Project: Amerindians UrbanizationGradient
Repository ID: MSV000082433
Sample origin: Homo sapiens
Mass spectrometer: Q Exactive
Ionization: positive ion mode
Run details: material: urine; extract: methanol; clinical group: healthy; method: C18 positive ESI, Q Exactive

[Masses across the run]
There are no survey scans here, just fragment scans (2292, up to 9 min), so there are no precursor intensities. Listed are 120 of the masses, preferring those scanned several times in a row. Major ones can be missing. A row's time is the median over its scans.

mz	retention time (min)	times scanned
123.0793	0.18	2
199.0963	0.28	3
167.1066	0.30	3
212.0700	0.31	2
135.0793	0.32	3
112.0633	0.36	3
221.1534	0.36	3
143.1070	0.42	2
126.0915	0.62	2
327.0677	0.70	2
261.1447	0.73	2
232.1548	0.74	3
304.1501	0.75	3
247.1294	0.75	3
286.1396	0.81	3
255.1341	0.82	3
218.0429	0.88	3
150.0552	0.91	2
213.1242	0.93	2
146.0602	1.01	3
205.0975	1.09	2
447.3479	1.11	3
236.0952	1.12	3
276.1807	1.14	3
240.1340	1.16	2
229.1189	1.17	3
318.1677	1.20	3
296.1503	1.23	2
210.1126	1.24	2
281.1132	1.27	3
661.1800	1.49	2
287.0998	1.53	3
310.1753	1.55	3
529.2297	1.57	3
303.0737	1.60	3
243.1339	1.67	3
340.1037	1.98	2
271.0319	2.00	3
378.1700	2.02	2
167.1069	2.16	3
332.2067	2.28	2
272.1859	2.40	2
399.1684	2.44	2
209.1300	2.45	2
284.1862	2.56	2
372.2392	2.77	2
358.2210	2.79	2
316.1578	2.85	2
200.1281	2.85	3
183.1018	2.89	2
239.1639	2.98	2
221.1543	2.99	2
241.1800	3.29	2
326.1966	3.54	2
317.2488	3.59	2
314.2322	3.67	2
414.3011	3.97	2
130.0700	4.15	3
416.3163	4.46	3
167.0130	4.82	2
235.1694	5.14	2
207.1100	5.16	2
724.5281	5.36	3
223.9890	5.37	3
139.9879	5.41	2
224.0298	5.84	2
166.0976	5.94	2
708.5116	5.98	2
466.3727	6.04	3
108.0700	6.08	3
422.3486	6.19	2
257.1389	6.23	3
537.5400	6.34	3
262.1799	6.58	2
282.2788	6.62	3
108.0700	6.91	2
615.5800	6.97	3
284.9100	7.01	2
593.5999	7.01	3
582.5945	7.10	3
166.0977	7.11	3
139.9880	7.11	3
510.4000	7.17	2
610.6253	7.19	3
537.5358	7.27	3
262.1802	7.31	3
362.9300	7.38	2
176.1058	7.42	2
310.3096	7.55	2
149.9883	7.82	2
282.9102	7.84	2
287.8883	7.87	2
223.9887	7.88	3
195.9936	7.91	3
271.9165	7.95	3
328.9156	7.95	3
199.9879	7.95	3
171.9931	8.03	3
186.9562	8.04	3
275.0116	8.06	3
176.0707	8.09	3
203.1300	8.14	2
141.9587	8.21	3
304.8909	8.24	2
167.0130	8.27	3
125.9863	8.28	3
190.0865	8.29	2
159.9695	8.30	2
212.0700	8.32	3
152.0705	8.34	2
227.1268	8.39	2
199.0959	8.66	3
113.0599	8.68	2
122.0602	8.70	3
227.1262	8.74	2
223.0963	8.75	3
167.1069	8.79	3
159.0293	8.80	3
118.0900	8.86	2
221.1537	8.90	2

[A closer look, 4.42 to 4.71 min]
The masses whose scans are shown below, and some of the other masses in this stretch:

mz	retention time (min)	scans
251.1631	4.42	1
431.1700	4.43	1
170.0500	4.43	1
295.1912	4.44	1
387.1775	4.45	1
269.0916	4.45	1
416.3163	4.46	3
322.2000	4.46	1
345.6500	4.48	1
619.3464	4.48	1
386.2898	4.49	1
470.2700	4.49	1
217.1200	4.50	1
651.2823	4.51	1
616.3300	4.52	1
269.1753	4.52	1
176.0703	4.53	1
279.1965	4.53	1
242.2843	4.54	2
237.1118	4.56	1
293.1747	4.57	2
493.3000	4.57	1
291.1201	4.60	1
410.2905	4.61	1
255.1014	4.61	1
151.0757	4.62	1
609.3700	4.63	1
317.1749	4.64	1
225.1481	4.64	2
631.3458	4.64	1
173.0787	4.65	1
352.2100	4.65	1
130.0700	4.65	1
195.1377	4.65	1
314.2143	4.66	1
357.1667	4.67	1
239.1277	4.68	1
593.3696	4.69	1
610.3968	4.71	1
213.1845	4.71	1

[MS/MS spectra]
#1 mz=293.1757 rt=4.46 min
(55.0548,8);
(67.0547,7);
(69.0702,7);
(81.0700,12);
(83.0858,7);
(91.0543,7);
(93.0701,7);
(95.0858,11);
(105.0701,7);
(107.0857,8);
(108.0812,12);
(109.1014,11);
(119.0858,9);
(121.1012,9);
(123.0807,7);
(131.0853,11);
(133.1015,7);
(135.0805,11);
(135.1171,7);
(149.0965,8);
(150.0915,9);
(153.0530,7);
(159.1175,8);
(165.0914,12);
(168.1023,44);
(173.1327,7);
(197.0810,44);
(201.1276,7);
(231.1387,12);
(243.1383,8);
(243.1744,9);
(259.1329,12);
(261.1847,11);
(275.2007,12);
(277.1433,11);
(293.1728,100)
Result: Low-mass fragments fit 173.1327 C13H17+, 159.1175 C12H15+, 149.0965 C10H13O+, 135.1171 C10H15+, 135.0805 C9H11O+, 133.1015 C10H13+, 131.0853 C10H11+, 123.0807 C8H11O+, 121.1012 C9H13+, 119.0858 C9H11+, 109.1014 C8H13+, 108.0812 C7H10N+, 107.0857 C8H11+, 105.0701 C8H9+, 95.0858 C7H11+, 93.0701 C7H9+, 91.0543 C7H7+, 83.0858 C6H11+, 81.0700 C6H9+, 69.0702 C5H9+, 67.0547 C5H7+, 55.0548 C4H7+. No formula scored well. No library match.

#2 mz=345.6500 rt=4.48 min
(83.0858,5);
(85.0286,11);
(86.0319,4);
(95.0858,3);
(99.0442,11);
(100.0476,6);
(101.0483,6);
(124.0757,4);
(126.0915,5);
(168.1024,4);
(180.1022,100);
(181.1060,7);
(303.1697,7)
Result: Low-mass fragments fit 99.0442 C5H7O2+, 85.0286 C4H5O2+. No formula scored well. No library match.

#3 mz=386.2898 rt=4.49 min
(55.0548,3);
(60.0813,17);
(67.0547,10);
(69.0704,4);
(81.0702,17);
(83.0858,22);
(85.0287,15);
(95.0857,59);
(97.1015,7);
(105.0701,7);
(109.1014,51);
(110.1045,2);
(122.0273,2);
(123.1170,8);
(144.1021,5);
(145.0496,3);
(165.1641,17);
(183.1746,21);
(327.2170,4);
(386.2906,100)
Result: C21H40NO5+; most likely C21H39NO5 as [M+H]+. No structure assigned. (p = 0.83).
Fragment ions:
- 386.2906 C21H40NO5+ (precursor)
- 327.2170 C18H31O5+ (C3H9N lost)
- 183.1746 C12H23O+
- 165.1641 C12H21+
- 145.0496 C6H9O4+
- 144.1021 C7H14NO2+
- 123.1170 C9H15+
- 109.1014 C8H13+
- 105.0701 C8H9+
- 97.1015 C7H13+
- 95.0857 C7H11+
- 85.0287 C4H5O2+
- 83.0858 C6H11+
- 81.0702 C6H9+
- 69.0704 C5H9+
- 67.0547 C5H7+
- 60.0813 C3H10N+
- 55.0548 C4H7+

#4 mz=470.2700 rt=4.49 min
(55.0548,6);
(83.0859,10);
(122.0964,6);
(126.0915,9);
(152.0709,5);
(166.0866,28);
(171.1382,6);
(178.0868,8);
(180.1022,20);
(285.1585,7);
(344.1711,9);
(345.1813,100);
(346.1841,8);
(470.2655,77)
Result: Low-mass fragments fit 171.1382 C10H19O2+, 152.0709 C8H10NO2+, 126.0915 C7H12NO+, 122.0964 C8H12N+, 83.0859 C6H11+, 55.0548 C4H7+. No formula scored well. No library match.

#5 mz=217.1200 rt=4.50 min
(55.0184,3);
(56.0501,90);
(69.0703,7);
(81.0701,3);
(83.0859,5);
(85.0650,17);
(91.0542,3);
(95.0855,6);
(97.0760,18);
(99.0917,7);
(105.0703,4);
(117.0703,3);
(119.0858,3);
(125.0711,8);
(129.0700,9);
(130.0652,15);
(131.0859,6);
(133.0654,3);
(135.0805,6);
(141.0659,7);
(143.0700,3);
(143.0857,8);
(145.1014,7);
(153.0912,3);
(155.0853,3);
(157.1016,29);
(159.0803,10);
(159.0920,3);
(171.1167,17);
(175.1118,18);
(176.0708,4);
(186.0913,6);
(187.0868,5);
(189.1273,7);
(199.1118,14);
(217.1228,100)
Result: Best ion formula, uncertain: C14H17O2+.

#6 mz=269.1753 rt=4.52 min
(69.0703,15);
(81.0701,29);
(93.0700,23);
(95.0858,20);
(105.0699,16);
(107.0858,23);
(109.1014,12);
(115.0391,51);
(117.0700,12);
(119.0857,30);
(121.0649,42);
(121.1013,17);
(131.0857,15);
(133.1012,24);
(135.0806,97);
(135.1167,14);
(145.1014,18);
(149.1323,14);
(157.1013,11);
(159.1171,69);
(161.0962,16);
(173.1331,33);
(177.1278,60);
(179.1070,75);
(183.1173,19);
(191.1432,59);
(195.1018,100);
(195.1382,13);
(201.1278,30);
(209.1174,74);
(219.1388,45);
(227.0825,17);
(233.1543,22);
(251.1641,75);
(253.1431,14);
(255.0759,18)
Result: C15H25O4+; most likely C15H24O4 as [M+H]+. No structure assigned. (p = 0.86).
Fragment ions:
- 253.1431 C14H21O4+ (CH4 lost)
- 251.1641 C15H23O3+ (H2O lost)
- 233.1543 C15H21O2+ (2 H2O lost)
- 219.1388 C14H19O2+
- 209.1174 C12H17O3+ (C3H8O lost)
- 201.1278 C14H17O+
- 195.1382 C12H19O2+ (C3H6O2 lost)
- 195.1018 C11H15O3+ (C4H10O lost)
- 191.1432 C13H19O+ (C2H6O3 lost)
- 183.1173 C14H15+
- 179.1070 C11H15O2+ (C4H10O2 lost)
- 177.1278 C12H17O+ (C3H8O3 lost)
- 173.1331 C13H17+
- 159.1171 C12H15+
- 157.1013 C12H13+
- 149.1323 C11H17+
- 145.1014 C11H13+
- 135.1167 C10H15+
- 135.0806 C9H11O+
- 133.1012 C10H13+
- 131.0857 C10H11+
- 121.1013 C9H13+
- 121.0649 C8H9O+
- 119.0857 C9H11+
- 117.0700 C9H9+
- 115.0391 C5H7O3+
- 109.1014 C8H13+
- 107.0858 C8H11+
- 105.0699 C8H9+
- 95.0858 C7H11+
- 93.0700 C7H9+
- 81.0701 C6H9+
- 69.0703 C5H9+

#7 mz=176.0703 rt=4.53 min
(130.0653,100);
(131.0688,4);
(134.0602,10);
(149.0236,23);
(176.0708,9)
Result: Tentatively Indole-3-acetic acid, O=C(O)Cc1c[nH]c2ccccc12 or a related isomer (C10H9NO2, [M+H]+). (p = 0.53).
Fragment ions:
- 176.0708 C10H10NO2+ (precursor)
- 134.0602 C8H8NO+ (C2H2O lost)
- 130.0653 C9H8N+ (CH2O2 lost)
Ranked candidates for C10H9NO2 [M+H]+:
- Indole-3-acetic acid, O=C(O)Cc1c[nH]c2ccccc12: 0.30
- 1H-indol-3-ylmethyl formate, O=COCc1c[nH]c2ccccc12: 0.04
- other: 0.66

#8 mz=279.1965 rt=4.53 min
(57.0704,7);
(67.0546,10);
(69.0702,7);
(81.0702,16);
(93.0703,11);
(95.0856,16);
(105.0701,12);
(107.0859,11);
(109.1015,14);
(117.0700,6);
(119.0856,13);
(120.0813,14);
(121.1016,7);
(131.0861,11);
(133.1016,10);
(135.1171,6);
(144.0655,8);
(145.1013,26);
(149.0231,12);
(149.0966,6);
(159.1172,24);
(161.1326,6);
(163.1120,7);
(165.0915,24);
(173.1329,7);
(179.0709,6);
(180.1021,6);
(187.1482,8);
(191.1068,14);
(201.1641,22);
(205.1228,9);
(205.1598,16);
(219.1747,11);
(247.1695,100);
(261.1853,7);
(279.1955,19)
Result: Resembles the [M+H]+ spectrum of Methyl jasmonate (CCC=CCC1C(=O)CCC1CC(=O)OC, m/z 225.1485); the precursor differs by +C4H6. 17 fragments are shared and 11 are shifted. Ion C17H27O3+, neutral C17H26O3. Treat the relationship as a lead only.
Fragment ions:
- 279.1955 C17H27O3+ (precursor)
- 261.1853 C17H25O2+ (H2O lost)
- 247.1695 C16H23O2+ (CH4O lost)
- 219.1747 C15H23O+ (C2H4O2 lost)
- 205.1598 C14H21O+ (C3H6O2 lost)
- 205.1228 C13H17O2+ (C4H10O lost)
- 201.1641 C15H21+ (C2H6O3 lost)
- 191.1068 C12H15O2+ (C5H12O lost)
- 187.1482 C14H19+ (C3H8O3 lost)
- 173.1329 C13H17+
- 165.0915 C10H13O2+
- 163.1120 C11H15O+
- 161.1326 C12H17+
- 159.1172 C12H15+
- 149.0966 C10H13O+
- 145.1013 C11H13+
- 135.1171 C10H15+
- 133.1016 C10H13+
- 131.0861 C10H11+
- 121.1016 C9H13+
- 119.0856 C9H11+
- 109.1015 C8H13+
- 107.0859 C8H11+
- 105.0701 C8H9+
- 95.0856 C7H11+
- 93.0703 C7H9+
- 81.0702 C6H9+
- 69.0702 C5H9+
- 67.0546 C5H7+
- 57.0704 C4H9+

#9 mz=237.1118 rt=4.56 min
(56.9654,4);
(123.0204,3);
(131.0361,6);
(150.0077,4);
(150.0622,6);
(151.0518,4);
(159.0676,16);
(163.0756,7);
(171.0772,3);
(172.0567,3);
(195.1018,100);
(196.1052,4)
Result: C13H17O4+; most likely C13H16O4 as [M+H]+. No structure assigned. (p = 0.78).
Fragment ions:
- 195.1018 C11H15O3+ (C2H2O lost)
- 163.0756 C10H11O2+ (C3H6O2 lost)

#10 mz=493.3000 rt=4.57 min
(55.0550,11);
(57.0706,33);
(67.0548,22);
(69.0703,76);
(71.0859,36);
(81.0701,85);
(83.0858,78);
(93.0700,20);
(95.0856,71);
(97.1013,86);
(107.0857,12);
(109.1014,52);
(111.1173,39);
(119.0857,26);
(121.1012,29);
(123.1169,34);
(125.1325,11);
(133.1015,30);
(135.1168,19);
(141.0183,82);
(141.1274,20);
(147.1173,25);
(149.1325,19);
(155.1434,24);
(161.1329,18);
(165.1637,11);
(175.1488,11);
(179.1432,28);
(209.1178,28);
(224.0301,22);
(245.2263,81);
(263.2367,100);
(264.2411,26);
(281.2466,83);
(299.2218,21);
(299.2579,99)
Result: C24H45O10+; most likely C24H44O10 as [M+H]+. No structure assigned. (p = 0.80).
Fragment ions:
- 299.2579 C18H35O3+
- 299.2218 C17H31O4+
- 281.2466 C18H33O2+
- 263.2367 C18H31O+
- 245.2263 C18H29+
- 209.1178 C12H17O3+
- 179.1432 C12H19O+
- 175.1488 C13H19+
- 165.1637 C12H21+
- 161.1329 C12H17+
- 155.1434 C10H19O+
- 149.1325 C11H17+
- 147.1173 C11H15+
- 141.1274 C9H17O+
- 141.0183 C6H5O4+
- 135.1168 C10H15+
- 133.1015 C10H13+
- 125.1325 C9H17+
- 123.1169 C9H15+
- 121.1012 C9H13+
- 119.0857 C9H11+
- 111.1173 C8H15+
- 109.1014 C8H13+
- 107.0857 C8H11+
- 97.1013 C7H13+
- 95.0856 C7H11+
- 93.0700 C7H9+
- 83.0858 C6H11+
- 81.0701 C6H9+
- 71.0859 C5H11+
- 69.0703 C5H9+
- 67.0548 C5H7+
- 57.0706 C4H9+
- 55.0550 C4H7+

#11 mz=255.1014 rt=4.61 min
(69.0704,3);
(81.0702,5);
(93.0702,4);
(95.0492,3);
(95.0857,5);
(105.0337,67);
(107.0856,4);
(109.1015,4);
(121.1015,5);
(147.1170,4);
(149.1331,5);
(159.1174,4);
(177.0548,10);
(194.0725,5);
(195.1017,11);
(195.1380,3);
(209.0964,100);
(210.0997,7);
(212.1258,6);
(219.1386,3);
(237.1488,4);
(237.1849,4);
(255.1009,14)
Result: [M+H]+ of C16H14O3, probably Ketoprofen, CC(C(=O)O)c1cccc(C(=O)c2ccccc2)c1. (p = 0.72). Likely class: Benzene and substituted derivatives.
Fragment ions:
- 255.1009 C16H15O3+ (precursor)
- 209.0964 C15H13O+ (CH2O2 lost)
- 177.0548 C10H9O3+ (*C(=O)c1cccc(C(C)C(=O)O)c1)
- 105.0337 C7H5O+ benzoyl
- 93.0702 C7H9+
- 81.0702 C6H9+
Ranked candidates for C16H14O3 [M+H]+:
- Ketoprofen, CC(C(=O)O)c1cccc(C(=O)c2ccccc2)c1: 0.72
- other: 0.28

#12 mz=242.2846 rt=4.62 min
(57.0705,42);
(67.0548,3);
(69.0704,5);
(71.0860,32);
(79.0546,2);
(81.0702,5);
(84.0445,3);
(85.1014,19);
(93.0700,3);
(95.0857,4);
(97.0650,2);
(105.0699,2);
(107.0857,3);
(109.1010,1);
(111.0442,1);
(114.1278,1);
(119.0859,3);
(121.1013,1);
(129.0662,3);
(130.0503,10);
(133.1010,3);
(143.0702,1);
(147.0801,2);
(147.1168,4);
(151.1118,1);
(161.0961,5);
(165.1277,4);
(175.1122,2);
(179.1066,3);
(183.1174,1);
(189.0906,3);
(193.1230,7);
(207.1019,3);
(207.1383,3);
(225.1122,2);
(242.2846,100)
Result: Ion formula C16H36N+; adduct and structure open. This scan alone may not settle the call. (p = 0.98).
Fragment ions:
- 242.2846 C16H36N+ (precursor)
- 85.1014 C6H13+
- 71.0860 C5H11+
- 69.0704 C5H9+
- 57.0705 C4H9+

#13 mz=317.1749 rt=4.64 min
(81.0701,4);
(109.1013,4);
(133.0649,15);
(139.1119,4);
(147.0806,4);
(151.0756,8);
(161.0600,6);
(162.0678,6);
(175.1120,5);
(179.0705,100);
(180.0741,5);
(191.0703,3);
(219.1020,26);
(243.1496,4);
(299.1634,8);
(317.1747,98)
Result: Ion formula C19H25O4+; adduct and structure open. (p = 0.99).
Fragment ions:
- 317.1747 C19H25O4+ (precursor)
- 299.1634 C19H23O3+ (H2O lost)
- 219.1020 C13H15O3+ (C6H10O lost)
- 179.0705 C10H11O3+
- 175.1120 C12H15O+
- 161.0600 C10H9O2+
- 151.0756 C9H11O2+
- 147.0806 C10H11O+
- 133.0649 C9H9O+
- 109.1013 C8H13+
- 81.0701 C6H9+

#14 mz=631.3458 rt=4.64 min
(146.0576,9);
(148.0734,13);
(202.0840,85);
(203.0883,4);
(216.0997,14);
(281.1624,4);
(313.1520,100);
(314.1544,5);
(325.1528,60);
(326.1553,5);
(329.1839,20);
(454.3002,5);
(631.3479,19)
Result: Best ion formula, uncertain: C33H52NaO10+. Another ion of the same compound would help confirm this.

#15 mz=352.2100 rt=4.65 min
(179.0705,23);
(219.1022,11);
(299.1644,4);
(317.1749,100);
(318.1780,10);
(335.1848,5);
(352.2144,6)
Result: C19H30NO5+; most likely C19H26O5 as [M+NH4]+. No structure assigned. (p = 0.99).
Fragment ions:
- 352.2144 C19H30NO5+ (precursor)
- 335.1848 C19H27O5+ (NH3 lost)
- 317.1749 C19H25O4+ (H2O + NH3 lost)
- 299.1644 C19H23O3+ (2 H2O + NH3 lost)
- 219.1022 C13H15O3+
- 179.0705 C10H11O3+

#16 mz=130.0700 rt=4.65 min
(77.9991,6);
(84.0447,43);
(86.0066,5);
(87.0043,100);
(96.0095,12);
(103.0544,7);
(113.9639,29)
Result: No formula scored well. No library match.

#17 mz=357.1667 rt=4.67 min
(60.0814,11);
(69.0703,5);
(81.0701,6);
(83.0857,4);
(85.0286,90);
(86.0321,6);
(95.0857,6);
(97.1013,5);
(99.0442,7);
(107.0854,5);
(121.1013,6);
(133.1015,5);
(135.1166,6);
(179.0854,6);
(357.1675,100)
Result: Appears at about the same time as scan 15, and together they fit one molecule, C19H26O5, as [M+NH4]+ there and [M+Na]+ here. So this ion is probably C19H26NaO5+.
Fragment ions:
- 357.1675 C19H26NaO5+ (precursor)
- 179.0854 C14H11+
- 135.1166 C10H15+
- 133.1015 C10H13+
- 121.1013 C9H13+
- 107.0854 C8H11+
- 99.0442 C5H7O2+
- 97.1013 C7H13+
- 95.0857 C7H11+
- 85.0286 C4H5O2+
- 83.0857 C6H11+
- 81.0701 C6H9+
- 69.0703 C5H9+

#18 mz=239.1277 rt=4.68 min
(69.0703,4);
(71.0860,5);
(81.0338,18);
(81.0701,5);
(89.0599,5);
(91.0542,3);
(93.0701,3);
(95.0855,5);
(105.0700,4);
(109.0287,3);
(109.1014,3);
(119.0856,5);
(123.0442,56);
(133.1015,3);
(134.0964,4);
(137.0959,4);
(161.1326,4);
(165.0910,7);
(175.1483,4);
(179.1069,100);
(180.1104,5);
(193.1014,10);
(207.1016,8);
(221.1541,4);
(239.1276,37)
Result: C13H19O4+; most likely C13H18O4 as [M+H]+. No structure assigned. (p = 0.96).
Fragment ions:
- 239.1276 C13H19O4+ (precursor)
- 207.1016 C12H15O3+ (CH4O lost)
- 179.1069 C11H15O2+ (C2H4O2 lost)
- 165.0910 C10H13O2+ (C3H6O2 lost)
- 161.1326 C12H17+ (CH2O4 lost)
- 123.0442 C7H7O2+
- 119.0856 C9H11+
- 95.0855 C7H11+
- 89.0599 C4H9O2+
- 81.0701 C6H9+
- 81.0338 C5H5O+
- 71.0860 C5H11+

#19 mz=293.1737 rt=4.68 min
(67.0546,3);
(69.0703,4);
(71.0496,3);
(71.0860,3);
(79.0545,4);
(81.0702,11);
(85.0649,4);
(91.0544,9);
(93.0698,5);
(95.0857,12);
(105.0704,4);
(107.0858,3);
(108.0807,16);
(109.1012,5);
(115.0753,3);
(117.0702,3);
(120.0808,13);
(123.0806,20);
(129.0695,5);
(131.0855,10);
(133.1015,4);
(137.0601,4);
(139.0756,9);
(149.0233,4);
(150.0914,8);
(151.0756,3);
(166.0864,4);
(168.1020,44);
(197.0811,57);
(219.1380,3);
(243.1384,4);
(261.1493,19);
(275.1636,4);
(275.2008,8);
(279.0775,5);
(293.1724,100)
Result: Low-mass fragments fit 133.1015 C10H13+, 131.0855 C10H11+, 129.0695 C10H9+, 123.0806 C8H11O+, 120.0808 C8H10N+, 117.0702 C9H9+, 109.1012 C8H13+, 108.0807 C7H10N+, 107.0858 C8H11+, 105.0704 C8H9+, 95.0857 C7H11+, 93.0698 C7H9+, 91.0544 C7H7+, 85.0649 C5H9O+, 81.0702 C6H9+, 79.0545 C6H7+, 71.0860 C5H11+, 71.0496 C4H7O+, 69.0703 C5H9+, 67.0546 C5H7+. Possible markers: 120.0808 (phenylalanine immonium). Ranked ion formulas (unconfirmed): C12H26ClN4O2+, score 0.10. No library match.

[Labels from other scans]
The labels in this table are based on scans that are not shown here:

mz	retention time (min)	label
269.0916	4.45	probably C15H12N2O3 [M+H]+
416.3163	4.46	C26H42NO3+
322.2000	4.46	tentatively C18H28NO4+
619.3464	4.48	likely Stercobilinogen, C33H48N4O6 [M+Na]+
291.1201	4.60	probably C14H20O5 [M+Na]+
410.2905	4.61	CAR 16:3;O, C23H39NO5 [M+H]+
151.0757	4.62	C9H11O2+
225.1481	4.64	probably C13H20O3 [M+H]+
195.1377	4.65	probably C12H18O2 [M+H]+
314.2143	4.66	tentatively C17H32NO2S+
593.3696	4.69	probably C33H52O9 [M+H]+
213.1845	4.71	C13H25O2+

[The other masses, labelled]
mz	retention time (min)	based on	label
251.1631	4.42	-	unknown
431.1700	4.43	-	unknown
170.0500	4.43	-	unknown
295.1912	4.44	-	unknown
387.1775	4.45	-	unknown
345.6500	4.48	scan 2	unknown
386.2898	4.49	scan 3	probably C21H39NO5 [M+H]+
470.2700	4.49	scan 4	unknown
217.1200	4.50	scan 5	tentatively C14H17O2+
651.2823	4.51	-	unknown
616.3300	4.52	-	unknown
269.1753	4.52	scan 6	probably C15H24O4 [M+H]+
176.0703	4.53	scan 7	tentatively Indole-3-acetic acid or an isomer, C10H9NO2 [M+H]+
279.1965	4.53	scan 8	probably C17H26O3 [M+H]+
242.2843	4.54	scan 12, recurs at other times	probably C16H36N+ (perhaps background, or a peak's tail)
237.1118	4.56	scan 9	probably C13H16O4 [M+H]+
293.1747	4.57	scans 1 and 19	unknown
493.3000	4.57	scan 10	probably C24H44O10 [M+H]+
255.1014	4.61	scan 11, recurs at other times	likely Ketoprofen, C16H14O3 [M+H]+ (perhaps background, or a peak's tail)
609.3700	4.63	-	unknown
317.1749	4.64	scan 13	C19H25O4+
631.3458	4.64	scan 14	tentatively C33H52NaO10+
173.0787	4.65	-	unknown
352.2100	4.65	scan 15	probably C19H26O5 [M+NH4]+
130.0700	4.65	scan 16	unknown
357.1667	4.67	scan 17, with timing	probably [M+Na]+ of the molecule that gives 352.2100 (C19H26O5)
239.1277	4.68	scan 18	probably C13H18O4 [M+H]+
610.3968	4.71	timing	probably [M+NH4]+ of the molecule that gives 593.3696 (C33H52O9)

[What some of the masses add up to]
- At 4.65 min, 2 masses probably come from one molecule, C19H26O5: 352.2100 [M+NH4]+ and 357.1667 [M+Na]+.
- At 4.69 min, 2 masses probably come from one molecule, C33H52O9: 593.3696 [M+H]+ and 610.3968 [M+NH4]+.